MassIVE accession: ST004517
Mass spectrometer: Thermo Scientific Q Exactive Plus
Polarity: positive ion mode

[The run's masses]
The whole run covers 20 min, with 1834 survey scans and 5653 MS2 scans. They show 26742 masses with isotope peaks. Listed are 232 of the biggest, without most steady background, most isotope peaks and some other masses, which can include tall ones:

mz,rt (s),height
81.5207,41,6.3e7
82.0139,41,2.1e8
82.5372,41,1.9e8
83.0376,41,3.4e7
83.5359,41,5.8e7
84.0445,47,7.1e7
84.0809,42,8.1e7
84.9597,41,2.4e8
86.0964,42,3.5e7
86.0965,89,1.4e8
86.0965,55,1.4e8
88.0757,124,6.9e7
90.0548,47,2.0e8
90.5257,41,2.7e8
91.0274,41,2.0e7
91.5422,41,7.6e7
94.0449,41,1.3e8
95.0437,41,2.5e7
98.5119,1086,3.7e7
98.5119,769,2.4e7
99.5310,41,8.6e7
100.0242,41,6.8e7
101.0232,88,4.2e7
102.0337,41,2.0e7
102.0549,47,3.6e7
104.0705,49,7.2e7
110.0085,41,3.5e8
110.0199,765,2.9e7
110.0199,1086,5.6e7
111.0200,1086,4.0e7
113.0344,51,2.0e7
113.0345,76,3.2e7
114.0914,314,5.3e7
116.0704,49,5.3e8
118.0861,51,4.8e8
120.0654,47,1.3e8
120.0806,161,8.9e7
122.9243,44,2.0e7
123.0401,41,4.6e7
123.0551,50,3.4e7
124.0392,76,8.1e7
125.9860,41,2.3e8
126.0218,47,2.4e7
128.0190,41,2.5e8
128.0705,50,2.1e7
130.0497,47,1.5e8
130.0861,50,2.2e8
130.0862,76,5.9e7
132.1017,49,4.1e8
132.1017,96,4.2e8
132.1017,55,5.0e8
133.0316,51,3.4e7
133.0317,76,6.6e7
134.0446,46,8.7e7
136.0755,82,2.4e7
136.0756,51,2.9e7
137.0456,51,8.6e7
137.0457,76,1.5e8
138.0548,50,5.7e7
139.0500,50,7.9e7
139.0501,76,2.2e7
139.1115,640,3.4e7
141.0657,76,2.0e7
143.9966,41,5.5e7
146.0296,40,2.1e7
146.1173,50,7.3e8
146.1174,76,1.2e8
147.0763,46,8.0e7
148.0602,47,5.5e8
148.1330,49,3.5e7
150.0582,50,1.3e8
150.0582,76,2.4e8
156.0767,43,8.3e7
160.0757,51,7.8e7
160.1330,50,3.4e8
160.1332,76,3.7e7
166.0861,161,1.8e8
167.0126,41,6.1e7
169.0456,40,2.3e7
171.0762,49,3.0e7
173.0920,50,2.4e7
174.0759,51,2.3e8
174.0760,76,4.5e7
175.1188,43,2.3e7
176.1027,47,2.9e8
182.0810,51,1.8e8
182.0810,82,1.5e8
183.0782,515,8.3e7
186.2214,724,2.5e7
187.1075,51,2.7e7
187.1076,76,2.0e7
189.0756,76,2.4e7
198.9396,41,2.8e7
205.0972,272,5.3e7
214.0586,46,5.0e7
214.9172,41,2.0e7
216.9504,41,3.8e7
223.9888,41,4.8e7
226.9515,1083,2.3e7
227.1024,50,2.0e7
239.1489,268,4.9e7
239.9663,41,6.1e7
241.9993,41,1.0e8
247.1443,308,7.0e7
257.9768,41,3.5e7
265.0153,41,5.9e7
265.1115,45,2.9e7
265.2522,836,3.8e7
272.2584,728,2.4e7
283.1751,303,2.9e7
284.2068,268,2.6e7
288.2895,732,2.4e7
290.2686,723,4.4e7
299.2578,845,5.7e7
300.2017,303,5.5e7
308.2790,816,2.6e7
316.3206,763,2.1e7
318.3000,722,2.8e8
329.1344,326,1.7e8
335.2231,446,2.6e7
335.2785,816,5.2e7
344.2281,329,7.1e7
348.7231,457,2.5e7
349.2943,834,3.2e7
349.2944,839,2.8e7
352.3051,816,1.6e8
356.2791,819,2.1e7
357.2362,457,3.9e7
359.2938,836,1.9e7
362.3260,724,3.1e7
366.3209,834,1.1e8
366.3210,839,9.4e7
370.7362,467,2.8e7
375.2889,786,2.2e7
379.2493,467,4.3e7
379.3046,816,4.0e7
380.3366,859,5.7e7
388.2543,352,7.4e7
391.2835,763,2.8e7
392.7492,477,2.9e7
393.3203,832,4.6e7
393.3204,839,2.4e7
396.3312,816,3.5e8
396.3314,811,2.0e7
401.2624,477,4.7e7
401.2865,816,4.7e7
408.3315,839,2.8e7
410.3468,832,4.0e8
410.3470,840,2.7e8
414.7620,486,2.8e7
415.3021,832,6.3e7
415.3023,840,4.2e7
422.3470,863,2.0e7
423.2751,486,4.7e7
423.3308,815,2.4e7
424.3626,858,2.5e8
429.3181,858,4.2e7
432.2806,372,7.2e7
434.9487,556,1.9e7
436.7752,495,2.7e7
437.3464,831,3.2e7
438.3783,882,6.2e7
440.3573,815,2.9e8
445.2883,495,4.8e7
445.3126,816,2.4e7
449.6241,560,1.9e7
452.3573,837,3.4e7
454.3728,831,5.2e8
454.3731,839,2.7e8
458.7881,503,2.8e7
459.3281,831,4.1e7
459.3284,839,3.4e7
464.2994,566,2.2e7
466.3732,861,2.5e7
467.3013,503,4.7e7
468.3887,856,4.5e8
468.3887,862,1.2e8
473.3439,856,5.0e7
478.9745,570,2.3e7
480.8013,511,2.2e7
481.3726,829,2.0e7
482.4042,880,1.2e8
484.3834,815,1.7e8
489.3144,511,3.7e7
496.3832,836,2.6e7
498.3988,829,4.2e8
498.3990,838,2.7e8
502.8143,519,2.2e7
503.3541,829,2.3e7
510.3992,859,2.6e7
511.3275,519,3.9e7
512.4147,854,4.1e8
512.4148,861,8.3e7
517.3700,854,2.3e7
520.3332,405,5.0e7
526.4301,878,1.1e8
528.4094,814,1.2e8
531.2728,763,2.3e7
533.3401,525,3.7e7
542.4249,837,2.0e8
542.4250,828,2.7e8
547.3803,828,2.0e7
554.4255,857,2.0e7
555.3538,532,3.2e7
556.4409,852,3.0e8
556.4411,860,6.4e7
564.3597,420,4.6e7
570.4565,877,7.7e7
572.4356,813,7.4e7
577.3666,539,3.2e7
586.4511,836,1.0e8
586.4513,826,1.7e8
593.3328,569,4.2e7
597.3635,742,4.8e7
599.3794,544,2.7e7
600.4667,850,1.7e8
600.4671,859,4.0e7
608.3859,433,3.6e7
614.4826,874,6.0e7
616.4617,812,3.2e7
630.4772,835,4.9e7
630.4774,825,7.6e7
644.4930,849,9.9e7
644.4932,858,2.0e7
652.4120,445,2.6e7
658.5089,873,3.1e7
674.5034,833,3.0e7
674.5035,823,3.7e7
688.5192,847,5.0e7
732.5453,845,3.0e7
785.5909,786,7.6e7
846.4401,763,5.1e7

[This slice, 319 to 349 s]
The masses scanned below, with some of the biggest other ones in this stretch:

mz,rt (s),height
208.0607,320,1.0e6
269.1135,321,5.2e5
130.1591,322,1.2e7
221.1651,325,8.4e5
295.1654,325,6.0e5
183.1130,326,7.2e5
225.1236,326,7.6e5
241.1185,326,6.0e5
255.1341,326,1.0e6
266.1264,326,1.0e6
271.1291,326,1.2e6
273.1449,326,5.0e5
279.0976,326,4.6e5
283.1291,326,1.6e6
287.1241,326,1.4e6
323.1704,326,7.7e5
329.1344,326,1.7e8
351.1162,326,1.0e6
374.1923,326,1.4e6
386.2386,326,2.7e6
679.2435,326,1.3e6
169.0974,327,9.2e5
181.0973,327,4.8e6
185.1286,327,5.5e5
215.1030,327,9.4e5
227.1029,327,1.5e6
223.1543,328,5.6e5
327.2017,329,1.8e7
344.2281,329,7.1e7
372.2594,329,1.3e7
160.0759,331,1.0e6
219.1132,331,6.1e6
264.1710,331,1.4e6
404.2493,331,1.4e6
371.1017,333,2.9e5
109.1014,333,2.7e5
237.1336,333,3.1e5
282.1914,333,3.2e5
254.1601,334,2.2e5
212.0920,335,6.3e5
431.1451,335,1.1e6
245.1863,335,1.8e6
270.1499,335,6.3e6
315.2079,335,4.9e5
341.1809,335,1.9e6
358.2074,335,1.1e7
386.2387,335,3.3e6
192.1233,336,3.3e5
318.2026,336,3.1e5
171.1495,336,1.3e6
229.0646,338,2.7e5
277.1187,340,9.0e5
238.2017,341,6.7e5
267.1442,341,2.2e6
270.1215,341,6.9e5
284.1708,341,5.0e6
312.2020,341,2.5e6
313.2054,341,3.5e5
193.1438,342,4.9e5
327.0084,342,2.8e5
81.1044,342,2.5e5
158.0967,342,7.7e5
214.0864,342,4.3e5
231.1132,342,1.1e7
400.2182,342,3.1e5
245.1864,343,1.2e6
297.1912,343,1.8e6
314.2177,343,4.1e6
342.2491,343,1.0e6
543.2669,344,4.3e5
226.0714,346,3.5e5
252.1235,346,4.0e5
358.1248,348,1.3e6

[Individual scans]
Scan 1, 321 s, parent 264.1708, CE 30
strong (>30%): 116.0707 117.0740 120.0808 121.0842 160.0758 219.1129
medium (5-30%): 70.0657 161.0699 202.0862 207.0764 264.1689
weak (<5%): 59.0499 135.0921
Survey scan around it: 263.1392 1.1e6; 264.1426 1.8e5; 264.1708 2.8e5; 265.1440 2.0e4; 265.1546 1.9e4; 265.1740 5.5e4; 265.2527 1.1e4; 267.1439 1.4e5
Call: Tentative composition C14H22N3O2+. (p = 0.84).
Candidates for C14H18N2O2 [M+NH4]+, with the chance of each: 4-AcO-DMT, CC(=O)Oc1cccc2[nH]cc(CCN(C)C)c12, p=6%; N-[2-(5-hydroxy-1H-indol-3-yl)ethyl]-2-methylpropanamide, CC(C)C(=O)NCCc1c[nH]c2ccc(O)cc12, p=4%; not listed, p=90%
Fragment ions: 59.0499 C3H7O+; 70.0657 C4H8N+; 116.0707 C5H10NO2+; 120.0808 C8H10N+; 135.0921 C8H11N2+; 160.0758 C10H10NO+; 219.1129 C12H15N2O2+; 264.1689 C14H22N3O2+ precursor

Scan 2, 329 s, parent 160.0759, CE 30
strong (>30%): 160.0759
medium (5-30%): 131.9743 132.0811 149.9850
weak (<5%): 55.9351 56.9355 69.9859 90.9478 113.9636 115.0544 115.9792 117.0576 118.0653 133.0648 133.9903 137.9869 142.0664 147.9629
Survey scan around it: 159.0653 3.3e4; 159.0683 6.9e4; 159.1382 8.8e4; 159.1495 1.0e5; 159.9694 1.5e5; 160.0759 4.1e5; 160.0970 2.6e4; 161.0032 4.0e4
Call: Composition C10H10NO+; not identified further. Possibly formed in the source.

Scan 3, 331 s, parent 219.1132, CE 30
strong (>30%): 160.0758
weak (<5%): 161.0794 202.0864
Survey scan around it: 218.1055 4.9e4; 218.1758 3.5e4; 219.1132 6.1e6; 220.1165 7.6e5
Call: Likely N-Acetylserotonin, CC(=O)NCCc1c[nH]c2ccc(O)cc12 or a close isomer (C12H14N2O2, [M+H]+). (p = 0.80). Likely class: Indoles and derivatives.
Candidates for C12H14N2O2 [M+H]+, with the chance of each: N-Acetylserotonin, CC(=O)NCCc1c[nH]c2ccc(O)cc12, p=36%; not listed, p=64%
Fragment ions: 160.0758 C10H10NO+; 202.0864 C12H12NO2+

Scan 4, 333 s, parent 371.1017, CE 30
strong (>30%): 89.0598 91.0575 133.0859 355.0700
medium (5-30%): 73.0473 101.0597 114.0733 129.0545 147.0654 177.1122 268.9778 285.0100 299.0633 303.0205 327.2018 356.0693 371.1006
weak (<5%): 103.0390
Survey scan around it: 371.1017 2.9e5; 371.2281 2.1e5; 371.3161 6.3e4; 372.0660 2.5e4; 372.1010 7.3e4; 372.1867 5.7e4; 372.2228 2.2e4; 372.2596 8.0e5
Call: Small ions: 129.0545 C6H9O3+, 101.0597 C5H9O2+, 89.0598 C4H9O2+. No confident formula. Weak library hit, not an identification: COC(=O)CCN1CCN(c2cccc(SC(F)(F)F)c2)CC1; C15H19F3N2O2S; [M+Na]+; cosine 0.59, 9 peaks.

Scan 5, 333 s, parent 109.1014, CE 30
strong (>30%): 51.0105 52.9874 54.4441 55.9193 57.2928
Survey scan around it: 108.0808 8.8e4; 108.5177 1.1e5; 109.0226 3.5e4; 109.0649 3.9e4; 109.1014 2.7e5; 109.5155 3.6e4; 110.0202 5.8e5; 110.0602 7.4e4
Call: Tentative composition C8H13+. Possibly formed in the source. Much of the strong signal is not assigned to this ion.

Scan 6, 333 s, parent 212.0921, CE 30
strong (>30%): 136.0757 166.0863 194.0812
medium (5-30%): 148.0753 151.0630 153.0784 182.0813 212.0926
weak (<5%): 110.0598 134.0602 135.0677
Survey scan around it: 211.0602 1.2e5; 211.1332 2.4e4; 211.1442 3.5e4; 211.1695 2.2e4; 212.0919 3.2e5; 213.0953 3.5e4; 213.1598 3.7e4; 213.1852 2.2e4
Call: Likely formula C10H13NO4 ([M+H]+, ion C10H14NO4+). (p = 0.95).
Fragment ions: 110.0598 C6H8NO+; 134.0602 C8H8NO+; 136.0757 C8H10NO+; 148.0753 C9H10NO+; 151.0630 C8H9NO2+•; 153.0784 C8H11NO2+•; 166.0863 C9H12NO2+; 182.0813 C9H12NO3+; 194.0812 C10H12NO3+; 212.0926 C10H14NO4+ precursor

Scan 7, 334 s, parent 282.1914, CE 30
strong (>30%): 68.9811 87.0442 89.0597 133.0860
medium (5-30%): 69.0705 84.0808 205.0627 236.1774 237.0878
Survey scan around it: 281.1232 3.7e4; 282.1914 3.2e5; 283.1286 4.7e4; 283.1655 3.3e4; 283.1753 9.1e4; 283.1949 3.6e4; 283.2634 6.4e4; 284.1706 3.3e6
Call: Tentative composition C12H28NO6+. (p = 0.71).
Candidates, with the chance of each: 18-Crown-6, C1COCCOCCOCCOCCOCCO1 as [M+NH4]+, p=42%; 2-[2-[bis[2-(2-hydroxyethoxy)ethyl]amino]ethoxy]ethanol, OCCOCCN(CCOCCO)CCOCCO as [M+H]+, p=5%; not listed, p=53%
Fragment ions: 69.0705 C5H9+; 87.0442 C4H7O2+; 89.0597 C4H9O2+

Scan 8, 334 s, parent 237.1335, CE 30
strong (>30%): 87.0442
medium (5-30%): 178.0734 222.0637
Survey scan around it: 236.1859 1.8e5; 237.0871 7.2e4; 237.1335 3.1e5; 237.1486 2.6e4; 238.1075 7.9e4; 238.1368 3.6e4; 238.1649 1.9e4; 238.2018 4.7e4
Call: Likely formula C10H20O6 ([M+H]+, ion C10H21O6+). (p = 0.97).
Fragment ions: 87.0442 C4H7O2+

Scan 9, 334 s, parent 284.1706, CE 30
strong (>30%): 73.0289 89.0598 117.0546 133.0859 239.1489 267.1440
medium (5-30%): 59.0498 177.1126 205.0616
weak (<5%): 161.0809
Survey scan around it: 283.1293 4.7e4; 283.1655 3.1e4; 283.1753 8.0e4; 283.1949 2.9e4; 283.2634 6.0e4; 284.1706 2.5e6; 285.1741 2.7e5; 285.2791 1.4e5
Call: Composition C11H26NO7+; not identified further. (p = 1.00).
Fragment ions: 59.0498 C3H7O+; 73.0289 C3H5O2+; 89.0598 C4H9O2+; 117.0546 C5H9O3+; 177.1126 C8H17O4+; 239.1489 C10H23O6+; 267.1440 C11H23O7+

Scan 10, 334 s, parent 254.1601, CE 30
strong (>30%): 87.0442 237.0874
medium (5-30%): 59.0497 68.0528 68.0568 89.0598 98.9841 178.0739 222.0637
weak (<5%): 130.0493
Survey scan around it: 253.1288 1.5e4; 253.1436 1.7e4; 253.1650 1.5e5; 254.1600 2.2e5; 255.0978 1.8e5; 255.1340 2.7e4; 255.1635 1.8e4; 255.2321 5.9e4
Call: Composition C10H24NO6+; not identified further. This ion alone may not settle the call. (p = 0.98).
Fragment ions: 59.0497 C3H7O+; 87.0442 C4H7O2+; 89.0598 C4H9O2+

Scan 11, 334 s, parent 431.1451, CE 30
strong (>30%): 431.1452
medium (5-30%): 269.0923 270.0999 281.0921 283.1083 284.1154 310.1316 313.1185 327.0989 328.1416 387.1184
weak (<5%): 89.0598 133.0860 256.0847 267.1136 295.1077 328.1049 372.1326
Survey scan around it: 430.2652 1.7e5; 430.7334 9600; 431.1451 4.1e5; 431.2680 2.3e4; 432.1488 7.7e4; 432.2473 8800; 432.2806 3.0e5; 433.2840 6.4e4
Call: Neutral losses: C6H10O5 to 269.0923. Tentative formulas, best first: C21H23N2O8+, score 0.78. Top candidate: [M+H]+ of C21H22N2O8. Under C21H23N2O8+: assigned ions: 387.1184 C19H19N2O7+, 327.0989 C17H15N2O5+, 313.1185 C17H17N2O4+, 295.1077 C17H15N2O3+, 283.1083 C16H15N2O3+, 281.0921 C16H13N2O3+, 269.0923 C15H13N2O3+, 267.1136 C16H15N2O2+, 89.0598 C4H9O2+. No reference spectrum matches.

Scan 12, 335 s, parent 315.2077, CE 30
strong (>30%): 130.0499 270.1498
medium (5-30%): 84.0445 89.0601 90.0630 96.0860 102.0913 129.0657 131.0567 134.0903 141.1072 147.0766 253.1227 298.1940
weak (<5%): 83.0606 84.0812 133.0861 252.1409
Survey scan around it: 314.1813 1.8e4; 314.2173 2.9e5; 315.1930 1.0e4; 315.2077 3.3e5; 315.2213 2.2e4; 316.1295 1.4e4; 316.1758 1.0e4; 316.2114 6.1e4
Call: Neutral losses: C2H7N to 270.1498. Small ions: 129.0657 C5H9N2O2+, 102.0913 C5H12NO+, 89.0601 C4H9O2+, 84.0445 C4H6NO+. No confident formula. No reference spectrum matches.

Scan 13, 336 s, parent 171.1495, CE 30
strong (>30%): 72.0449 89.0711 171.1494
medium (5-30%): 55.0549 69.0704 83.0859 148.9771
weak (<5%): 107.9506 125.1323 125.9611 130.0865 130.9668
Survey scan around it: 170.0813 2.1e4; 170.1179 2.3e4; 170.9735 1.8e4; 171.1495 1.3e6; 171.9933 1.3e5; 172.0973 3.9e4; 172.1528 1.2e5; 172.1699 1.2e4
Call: Likely formula C9H18N2O ([M+H]+, ion C9H19N2O+). (p = 0.89).
Candidates for C9H18N2O [M+H]+, with the chance of each: 3-Cyclohexyl-1,1-dimethylurea, CN(C)C(=O)NC1CCCCC1, p=28%; not listed, p=72%
Fragment ions: 55.0549 C4H7+; 69.0704 C5H9+; 72.0449 C3H6NO+; 83.0859 C6H11+; 89.0711 C3H9N2O+; 171.1494 C9H19N2O+ precursor

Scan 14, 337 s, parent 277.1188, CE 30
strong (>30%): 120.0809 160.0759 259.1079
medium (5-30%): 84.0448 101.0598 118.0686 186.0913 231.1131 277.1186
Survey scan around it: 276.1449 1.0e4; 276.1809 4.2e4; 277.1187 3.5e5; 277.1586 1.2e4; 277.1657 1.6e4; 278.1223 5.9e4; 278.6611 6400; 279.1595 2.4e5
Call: Likely formula C14H16N2O4 ([M+H]+, ion C14H17N2O4+). (p = 0.84). Likely class: Carboxylic acids and derivatives.
Candidates for C14H16N2O4 [M+H]+, with the chance of each: 3-(5-benzyl-3,6-dioxopiperazin-2-yl)propanoic acid, O=C(O)CCC1NC(=O)C(Cc2ccccc2)NC1=O, p=17%; not listed, p=83%
Fragment ions: 84.0448 C4H6NO+; 101.0598 C5H9O2+; 120.0809 C8H10N+; 160.0759 C10H10NO+; 186.0913 C12H12NO+; 231.1131 C13H15N2O2+; 259.1079 C14H15N2O3+; 277.1186 C14H17N2O4+ precursor

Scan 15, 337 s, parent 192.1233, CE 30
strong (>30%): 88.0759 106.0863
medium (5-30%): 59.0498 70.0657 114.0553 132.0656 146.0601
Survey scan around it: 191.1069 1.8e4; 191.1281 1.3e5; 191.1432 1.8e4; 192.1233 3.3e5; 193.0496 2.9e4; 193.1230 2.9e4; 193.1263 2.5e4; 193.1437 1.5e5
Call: Likely formula C8H17NO4 ([M+H]+, ion C8H18NO4+). (p = 0.93).
Fragment ions: 59.0498 C3H7O+; 70.0657 C4H8N+; 88.0759 C4H10NO+; 106.0863 C4H12NO2+; 114.0553 C5H8NO2+; 132.0656 C5H10NO3+

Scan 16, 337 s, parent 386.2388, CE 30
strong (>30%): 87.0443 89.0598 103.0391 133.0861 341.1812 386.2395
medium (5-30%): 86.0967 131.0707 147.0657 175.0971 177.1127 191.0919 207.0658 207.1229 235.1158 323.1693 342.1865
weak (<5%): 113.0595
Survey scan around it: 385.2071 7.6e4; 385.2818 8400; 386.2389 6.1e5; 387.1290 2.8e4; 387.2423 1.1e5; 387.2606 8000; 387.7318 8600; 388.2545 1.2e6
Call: Likely formula C16H32O9 ([M+NH4]+, ion C16H36NO9+). (p = 0.95).
Candidates for C16H32O9 [M+NH4]+, with the chance of each: CCOC(=O)COCCOCCOCCOCCOCCOCCO, p=14%; not listed, p=86%
Fragment ions: 87.0443 C4H7O2+; 89.0598 C4H9O2+; 103.0391 C4H7O3+; 113.0595 C6H9O2+; 131.0707 C6H11O3+; 147.0657 C6H11O4+; 175.0971 C8H15O4+; 177.1127 C8H17O4+; 191.0919 C8H15O5+; 207.0658 C11H11O4+; 207.1229 C9H19O5+; 323.1693 C14H27O8+; 341.1812 C14H29O9+; 386.2395 C16H36NO9+ precursor

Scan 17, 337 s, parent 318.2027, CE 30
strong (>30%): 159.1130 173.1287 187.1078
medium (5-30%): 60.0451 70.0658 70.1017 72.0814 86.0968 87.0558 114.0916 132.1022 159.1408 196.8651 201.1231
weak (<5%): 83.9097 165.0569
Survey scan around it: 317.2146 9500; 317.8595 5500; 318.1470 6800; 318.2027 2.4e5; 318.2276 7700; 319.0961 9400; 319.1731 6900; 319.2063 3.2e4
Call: Likely formula C14H27N3O5 ([M+H]+, ion C14H28N3O5+). (p = 0.99). Likely class: Carboxylic acids and derivatives.
Candidates for C14H27N3O5 [M+H]+, with the chance of each: Ser-Val-Ile, CCC(C)C(NC(=O)C(NC(=O)C(N)CO)C(C)C)C(=O)O, p=20%; Ser-Val-Leu, CC(C)CC(NC(=O)C(NC(=O)C(N)CO)C(C)C)C(=O)O, p=15%; Ser-Leu-Val, CC(C)CC(NC(=O)C(N)CO)C(=O)NC(C(=O)O)C(C)C, p=7%; not listed, p=58%
Fragment ions: 60.0451 C2H6NO+; 70.0658 C4H8N+; 72.0814 C4H10N+; 86.0968 C5H12N+; 87.0558 C3H7N2O+; 114.0916 C6H12NO+; 132.1022 C6H14NO2+; 159.1130 C7H15N2O2+; 173.1287 C8H17N2O2+; 187.1078 C8H15N2O3+; 201.1231 C9H17N2O3+

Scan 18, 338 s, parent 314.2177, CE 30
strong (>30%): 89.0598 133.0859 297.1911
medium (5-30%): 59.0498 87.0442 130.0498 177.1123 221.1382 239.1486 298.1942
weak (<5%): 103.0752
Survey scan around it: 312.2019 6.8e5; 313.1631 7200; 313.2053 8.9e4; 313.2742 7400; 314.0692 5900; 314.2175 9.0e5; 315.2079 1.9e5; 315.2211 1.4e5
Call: Likely formula C13H28O7 ([M+NH4]+, ion C13H32NO7+). (p = 0.98). Likely class: Organooxygen compounds.
Fragment ions: 59.0498 C3H7O+; 87.0442 C4H7O2+; 89.0598 C4H9O2+; 103.0752 C5H11O2+; 221.1382 C10H21O5+; 239.1486 C10H23O6+; 297.1911 C13H29O7+

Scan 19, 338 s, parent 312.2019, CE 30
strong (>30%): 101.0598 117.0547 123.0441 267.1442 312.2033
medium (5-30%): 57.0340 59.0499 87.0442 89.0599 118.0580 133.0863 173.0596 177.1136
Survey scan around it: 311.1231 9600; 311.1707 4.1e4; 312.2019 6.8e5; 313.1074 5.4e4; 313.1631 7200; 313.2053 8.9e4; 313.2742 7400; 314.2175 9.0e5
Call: Likely formula C13H26O7 ([M+NH4]+, ion C13H30NO7+). (p = 0.94).
Candidates for C13H26O7 [M+NH4]+, with the chance of each: CCOC(=O)CCOCCOCCOCCOCCO, p=13%; CC(=O)COCCOCCOCCOCCOCCO, p=13%; CCC(=O)OCCOCCOCCOCCOCCO (in silico), p=9%; OCCOCCOCCOCCOCCOCC1CO1, p=7%; O=CCCOCCOCCOCCOCCOCCO (in silico), p=3%; not listed, p=55%
Fragment ions: 57.0340 C3H5O+; 59.0499 C3H7O+; 87.0442 C4H7O2+; 89.0599 C4H9O2+; 101.0598 C5H9O2+; 117.0547 C5H9O3+; 123.0441 C7H7O2+; 267.1442 C11H23O7+; 312.2033 C13H30NO7+ precursor

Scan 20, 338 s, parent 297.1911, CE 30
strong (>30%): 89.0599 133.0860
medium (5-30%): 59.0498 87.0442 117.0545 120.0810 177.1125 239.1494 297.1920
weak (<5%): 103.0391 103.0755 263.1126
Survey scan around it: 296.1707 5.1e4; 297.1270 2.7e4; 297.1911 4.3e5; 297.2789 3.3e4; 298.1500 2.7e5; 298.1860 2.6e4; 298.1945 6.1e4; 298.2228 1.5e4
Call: Elutes with scan 18, and the two masses fit one molecule, C13H28O7, as [M+NH4]+ there and [M+H]+ here. The ion is then C13H29O7+.
Fragment ions: 59.0498 C3H7O+; 87.0442 C4H7O2+; 89.0599 C4H9O2+; 103.0755 C5H11O2+; 177.1125 C8H17O4+; 297.1920 C13H29O7+ precursor

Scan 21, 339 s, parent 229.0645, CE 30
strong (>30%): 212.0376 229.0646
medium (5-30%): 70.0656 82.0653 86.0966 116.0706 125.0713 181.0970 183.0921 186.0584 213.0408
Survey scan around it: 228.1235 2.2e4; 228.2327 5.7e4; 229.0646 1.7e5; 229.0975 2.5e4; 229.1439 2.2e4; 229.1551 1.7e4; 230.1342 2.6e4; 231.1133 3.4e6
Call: Composition C9H13N2O3S+; not identified further. (p = 0.99). Likely class: Carboxylic acids and derivatives.
Fragment ions: 70.0656 C4H8N+; 82.0653 C5H8N+; 116.0706 C5H10NO2+; 125.0713 C6H9N2O+; 181.0970 C9H13N2O2+; 186.0584 C8H12NO2S+; 212.0376 C9H10NO3S+; 229.0646 C9H13N2O3S+ precursor

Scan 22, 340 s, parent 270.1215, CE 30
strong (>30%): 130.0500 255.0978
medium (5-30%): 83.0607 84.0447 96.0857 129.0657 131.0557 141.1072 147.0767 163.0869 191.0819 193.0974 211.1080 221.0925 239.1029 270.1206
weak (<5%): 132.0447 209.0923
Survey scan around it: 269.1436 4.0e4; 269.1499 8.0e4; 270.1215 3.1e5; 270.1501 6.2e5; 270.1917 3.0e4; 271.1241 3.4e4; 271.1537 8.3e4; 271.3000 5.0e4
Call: Small ions: 147.0767 C5H11N2O3+, 129.0657 C5H9N2O2+, 84.0447 C4H6NO+, 83.0607 C4H7N2+. No confident formula. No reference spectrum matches. The spectrum may be mixed.

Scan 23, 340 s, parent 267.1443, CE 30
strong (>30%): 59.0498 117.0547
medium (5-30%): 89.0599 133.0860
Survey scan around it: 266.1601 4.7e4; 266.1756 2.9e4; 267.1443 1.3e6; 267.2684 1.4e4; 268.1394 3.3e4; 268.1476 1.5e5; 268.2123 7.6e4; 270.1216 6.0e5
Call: Elutes with scan 19, which has this ion among its fragments, so it may be a piece formed before the scan. Going by this scan only: Level 3: related to the [M+H]+ ion of 2,5,8,11,14-Pentaoxahexadecan-16-ol, COCCOCCOCCOCCOCCO, with +O -H2 (+13.9793 Da). Formula C11H22O7, [M+H]+. Most simply CH2 oxidized to a carbonyl, position undetermined. Treat the relationship as a lead only.
Fragment ions: 59.0498 C3H7O+; 89.0599 C4H9O2+; 117.0547 C5H9O3+

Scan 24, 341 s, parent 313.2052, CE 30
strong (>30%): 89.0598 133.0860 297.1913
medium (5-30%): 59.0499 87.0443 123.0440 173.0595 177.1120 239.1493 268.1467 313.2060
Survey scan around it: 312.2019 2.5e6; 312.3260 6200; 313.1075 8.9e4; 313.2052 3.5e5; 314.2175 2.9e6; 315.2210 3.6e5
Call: Likely formula C13H26O7 ([M+NH4]+, ion C13H30NO7+). What was isolated is the M+1 isotope of that ion. (p = 0.91)

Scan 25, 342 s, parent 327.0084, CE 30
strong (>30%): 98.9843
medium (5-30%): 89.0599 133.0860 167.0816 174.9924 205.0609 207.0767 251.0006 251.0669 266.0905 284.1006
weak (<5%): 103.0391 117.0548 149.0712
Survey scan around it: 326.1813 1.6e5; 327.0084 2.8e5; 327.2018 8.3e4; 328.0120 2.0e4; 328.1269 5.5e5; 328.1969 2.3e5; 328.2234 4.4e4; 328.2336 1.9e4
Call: Composition C9H19Cl3O4P+; not identified further.

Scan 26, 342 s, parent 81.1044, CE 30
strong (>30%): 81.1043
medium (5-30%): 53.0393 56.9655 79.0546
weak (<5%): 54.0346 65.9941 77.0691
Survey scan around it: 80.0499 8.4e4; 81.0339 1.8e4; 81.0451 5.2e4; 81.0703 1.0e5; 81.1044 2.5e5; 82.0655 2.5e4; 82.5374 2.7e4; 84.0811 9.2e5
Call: No confident formula. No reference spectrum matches.

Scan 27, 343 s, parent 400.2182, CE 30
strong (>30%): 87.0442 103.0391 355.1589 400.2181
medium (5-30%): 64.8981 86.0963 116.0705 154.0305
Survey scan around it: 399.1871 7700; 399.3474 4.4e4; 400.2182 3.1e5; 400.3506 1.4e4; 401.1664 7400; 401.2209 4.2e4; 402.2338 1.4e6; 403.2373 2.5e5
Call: Tentative composition C16H34NO10+. (p = 0.75).
Fragment ions: 87.0442 C4H7O2+; 103.0391 C4H7O3+; 355.1589 C14H27O10+; 400.2181 C16H34NO10+ precursor

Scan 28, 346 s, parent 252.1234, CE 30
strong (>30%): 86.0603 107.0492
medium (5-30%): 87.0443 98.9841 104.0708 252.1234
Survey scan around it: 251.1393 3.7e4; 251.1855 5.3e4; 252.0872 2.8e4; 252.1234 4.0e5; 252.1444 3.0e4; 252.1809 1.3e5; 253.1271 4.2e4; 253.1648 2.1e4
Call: Likely formula C13H17NO4 ([M+H]+, ion C13H18NO4+). (p = 0.97). Likely class: Carboxylic acids and derivatives.
Candidates for C13H17NO4 [M+H]+, with the chance of each: O=C(O)CCCNC(=O)CCc1ccc(O)cc1 (in silico), p=21%; not listed, p=79%
Fragment ions: 86.0603 C4H8NO+; 87.0443 C4H7O2+; 104.0708 C4H10NO2+; 107.0492 C7H7O+; 252.1234 C13H18NO4+ precursor

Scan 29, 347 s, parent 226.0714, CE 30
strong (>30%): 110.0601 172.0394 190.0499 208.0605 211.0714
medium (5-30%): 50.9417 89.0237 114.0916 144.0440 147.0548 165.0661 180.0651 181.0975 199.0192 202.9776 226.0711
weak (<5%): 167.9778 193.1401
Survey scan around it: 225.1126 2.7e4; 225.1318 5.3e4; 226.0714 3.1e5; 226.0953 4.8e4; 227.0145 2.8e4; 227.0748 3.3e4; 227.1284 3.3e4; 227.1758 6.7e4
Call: Likely formula C10H11NO5 ([M+H]+, ion C10H12NO5+). (p = 0.97).
Candidates for C10H11NO5 [M+H]+, with the chance of each: O=C(O)CC(O)C(=O)Nc1ccccc1O (in silico), p=18%; not listed, p=82%
Fragment ions: 89.0237 C3H5O3+; 110.0601 C6H8NO+; 144.0440 C9H6NO+; 172.0394 C10H6NO2+; 180.0651 C9H10NO3+; 190.0499 C10H8NO3+; 208.0605 C10H10NO4+; 226.0711 C10H12NO5+ precursor

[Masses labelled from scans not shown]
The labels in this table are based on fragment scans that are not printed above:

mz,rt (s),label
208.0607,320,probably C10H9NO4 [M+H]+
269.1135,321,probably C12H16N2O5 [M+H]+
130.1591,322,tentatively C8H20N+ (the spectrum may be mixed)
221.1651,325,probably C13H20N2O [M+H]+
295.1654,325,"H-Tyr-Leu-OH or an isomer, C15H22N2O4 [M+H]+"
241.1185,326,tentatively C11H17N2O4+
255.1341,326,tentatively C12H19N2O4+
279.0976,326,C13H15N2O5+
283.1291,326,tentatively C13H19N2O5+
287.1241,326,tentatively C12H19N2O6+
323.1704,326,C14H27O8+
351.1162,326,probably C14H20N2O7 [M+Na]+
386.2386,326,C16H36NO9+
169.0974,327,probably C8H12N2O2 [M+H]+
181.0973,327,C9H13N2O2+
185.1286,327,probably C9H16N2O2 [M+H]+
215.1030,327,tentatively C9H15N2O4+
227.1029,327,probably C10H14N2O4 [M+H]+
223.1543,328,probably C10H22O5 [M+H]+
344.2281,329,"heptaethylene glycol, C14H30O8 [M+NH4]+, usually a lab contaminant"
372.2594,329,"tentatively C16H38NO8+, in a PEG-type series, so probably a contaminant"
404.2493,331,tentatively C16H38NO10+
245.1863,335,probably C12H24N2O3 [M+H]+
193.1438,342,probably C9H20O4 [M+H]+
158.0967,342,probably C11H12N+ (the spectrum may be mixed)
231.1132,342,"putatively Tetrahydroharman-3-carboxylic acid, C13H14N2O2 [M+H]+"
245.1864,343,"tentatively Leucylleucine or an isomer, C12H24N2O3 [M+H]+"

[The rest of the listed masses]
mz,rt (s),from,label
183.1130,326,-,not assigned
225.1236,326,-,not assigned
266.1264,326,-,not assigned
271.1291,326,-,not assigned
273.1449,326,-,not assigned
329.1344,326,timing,probably [M+H]+ of the molecule that gives 351.1162 (C14H20N2O7)
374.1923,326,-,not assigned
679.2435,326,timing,probably [2M+Na]+ of the molecule that gives 351.1162 (C14H20N2O7)
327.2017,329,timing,"probably [M+H]+ of the molecule that gives 344.2281 (heptaethylene glycol), usually a lab contaminant"
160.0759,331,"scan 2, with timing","C10H10NO+, probably an in-source fragment of the molecule that gives 219.1132 (likely N-Acetylserotonin or an isomer)"
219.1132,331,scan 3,"likely N-Acetylserotonin or an isomer, C12H14N2O2 [M+H]+"
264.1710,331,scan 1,tentatively C14H22N3O2+
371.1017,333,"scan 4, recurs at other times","not assigned (perhaps background, or a peak's tail)"
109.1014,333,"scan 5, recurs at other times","tentatively C8H13+ (the spectrum may be mixed) (perhaps background, or a peak's tail)"
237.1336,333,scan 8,probably C10H20O6 [M+H]+
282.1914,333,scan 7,tentatively C12H28NO6+
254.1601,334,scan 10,probably C10H24NO6+
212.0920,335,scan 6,probably C10H13NO4 [M+H]+
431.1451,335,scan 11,not assigned
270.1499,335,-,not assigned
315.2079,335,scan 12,not assigned
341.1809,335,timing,probably an in-source fragment of the molecule that gives 386.2387 (C16H32O9)
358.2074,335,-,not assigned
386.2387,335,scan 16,probably C16H32O9 [M+NH4]+
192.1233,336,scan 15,probably C8H17NO4 [M+H]+
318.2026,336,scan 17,probably C14H27N3O5 [M+H]+
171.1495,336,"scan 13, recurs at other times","probably C9H18N2O [M+H]+ (perhaps background, or a peak's tail)"
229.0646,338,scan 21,C9H13N2O3S+
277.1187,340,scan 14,probably C14H16N2O4 [M+H]+
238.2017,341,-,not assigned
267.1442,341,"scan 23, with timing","C11H23O7+, probably an in-source fragment of the molecule that gives 312.2020 (C13H26O7)"
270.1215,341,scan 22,not assigned
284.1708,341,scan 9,"C11H26NO7+, in a PEG-type series, so probably a contaminant"
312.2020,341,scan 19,probably C13H26O7 [M+NH4]+
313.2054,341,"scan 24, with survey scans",probably an isotope peak of 312.2020
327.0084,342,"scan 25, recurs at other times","probably C9H19Cl3O4P+ (perhaps background, or a peak's tail)"
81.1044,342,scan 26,not assigned
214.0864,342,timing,probably [M+H-NH3]+ of the molecule that gives 231.1132 (putatively Tetrahydroharman-3-carboxylic acid)
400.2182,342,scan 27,tentatively C16H34NO10+
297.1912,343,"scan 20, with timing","probably [M+H]+ of the molecule that gives 314.2177 (C13H28O7), in a PEG-type series, so probably a contaminant"
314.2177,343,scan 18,"probably C13H28O7 [M+NH4]+, in a PEG-type series, so probably a contaminant"
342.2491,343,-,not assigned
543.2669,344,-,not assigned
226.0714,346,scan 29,probably C10H11NO5 [M+H]+
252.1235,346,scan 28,probably C13H17NO4 [M+H]+
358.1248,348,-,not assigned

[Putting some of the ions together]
- At 326 s, 3 masses probably come from one molecule, C14H20N2O7: 351.1162 [M+Na]+, 329.1344 [M+H]+ and 679.2435 [2M+Na]+.
- At 329 s, 2 masses probably come from one molecule, heptaethylene glycol (C14H30O8), usually a lab contaminant: 344.2281 [M+NH4]+ and 327.2017 [M+H]+.
- At 331 s, 2 masses probably come from one molecule, likely N-Acetylserotonin or an isomer (C12H14N2O2): 219.1132 [M+H]+ and 160.0759 fragment.
- At 335 s, 2 masses probably come from one molecule, C16H32O9: 386.2387 [M+NH4]+ and 341.1809 fragment.
- At 341 s, 2 masses probably come from one molecule, C13H26O7: 312.2020 [M+NH4]+ and 267.1442 fragment.
- At 342 s, 2 masses probably come from one molecule, putatively Tetrahydroharman-3-carboxylic acid (C13H14N2O2): 231.1132 [M+H]+ and 214.0864 [M+H-NH3]+.
- At 343 s, 2 masses probably come from one molecule, C13H28O7, in a PEG-type series, so probably a contaminant: 314.2177 [M+NH4]+ and 297.1912 [M+H]+.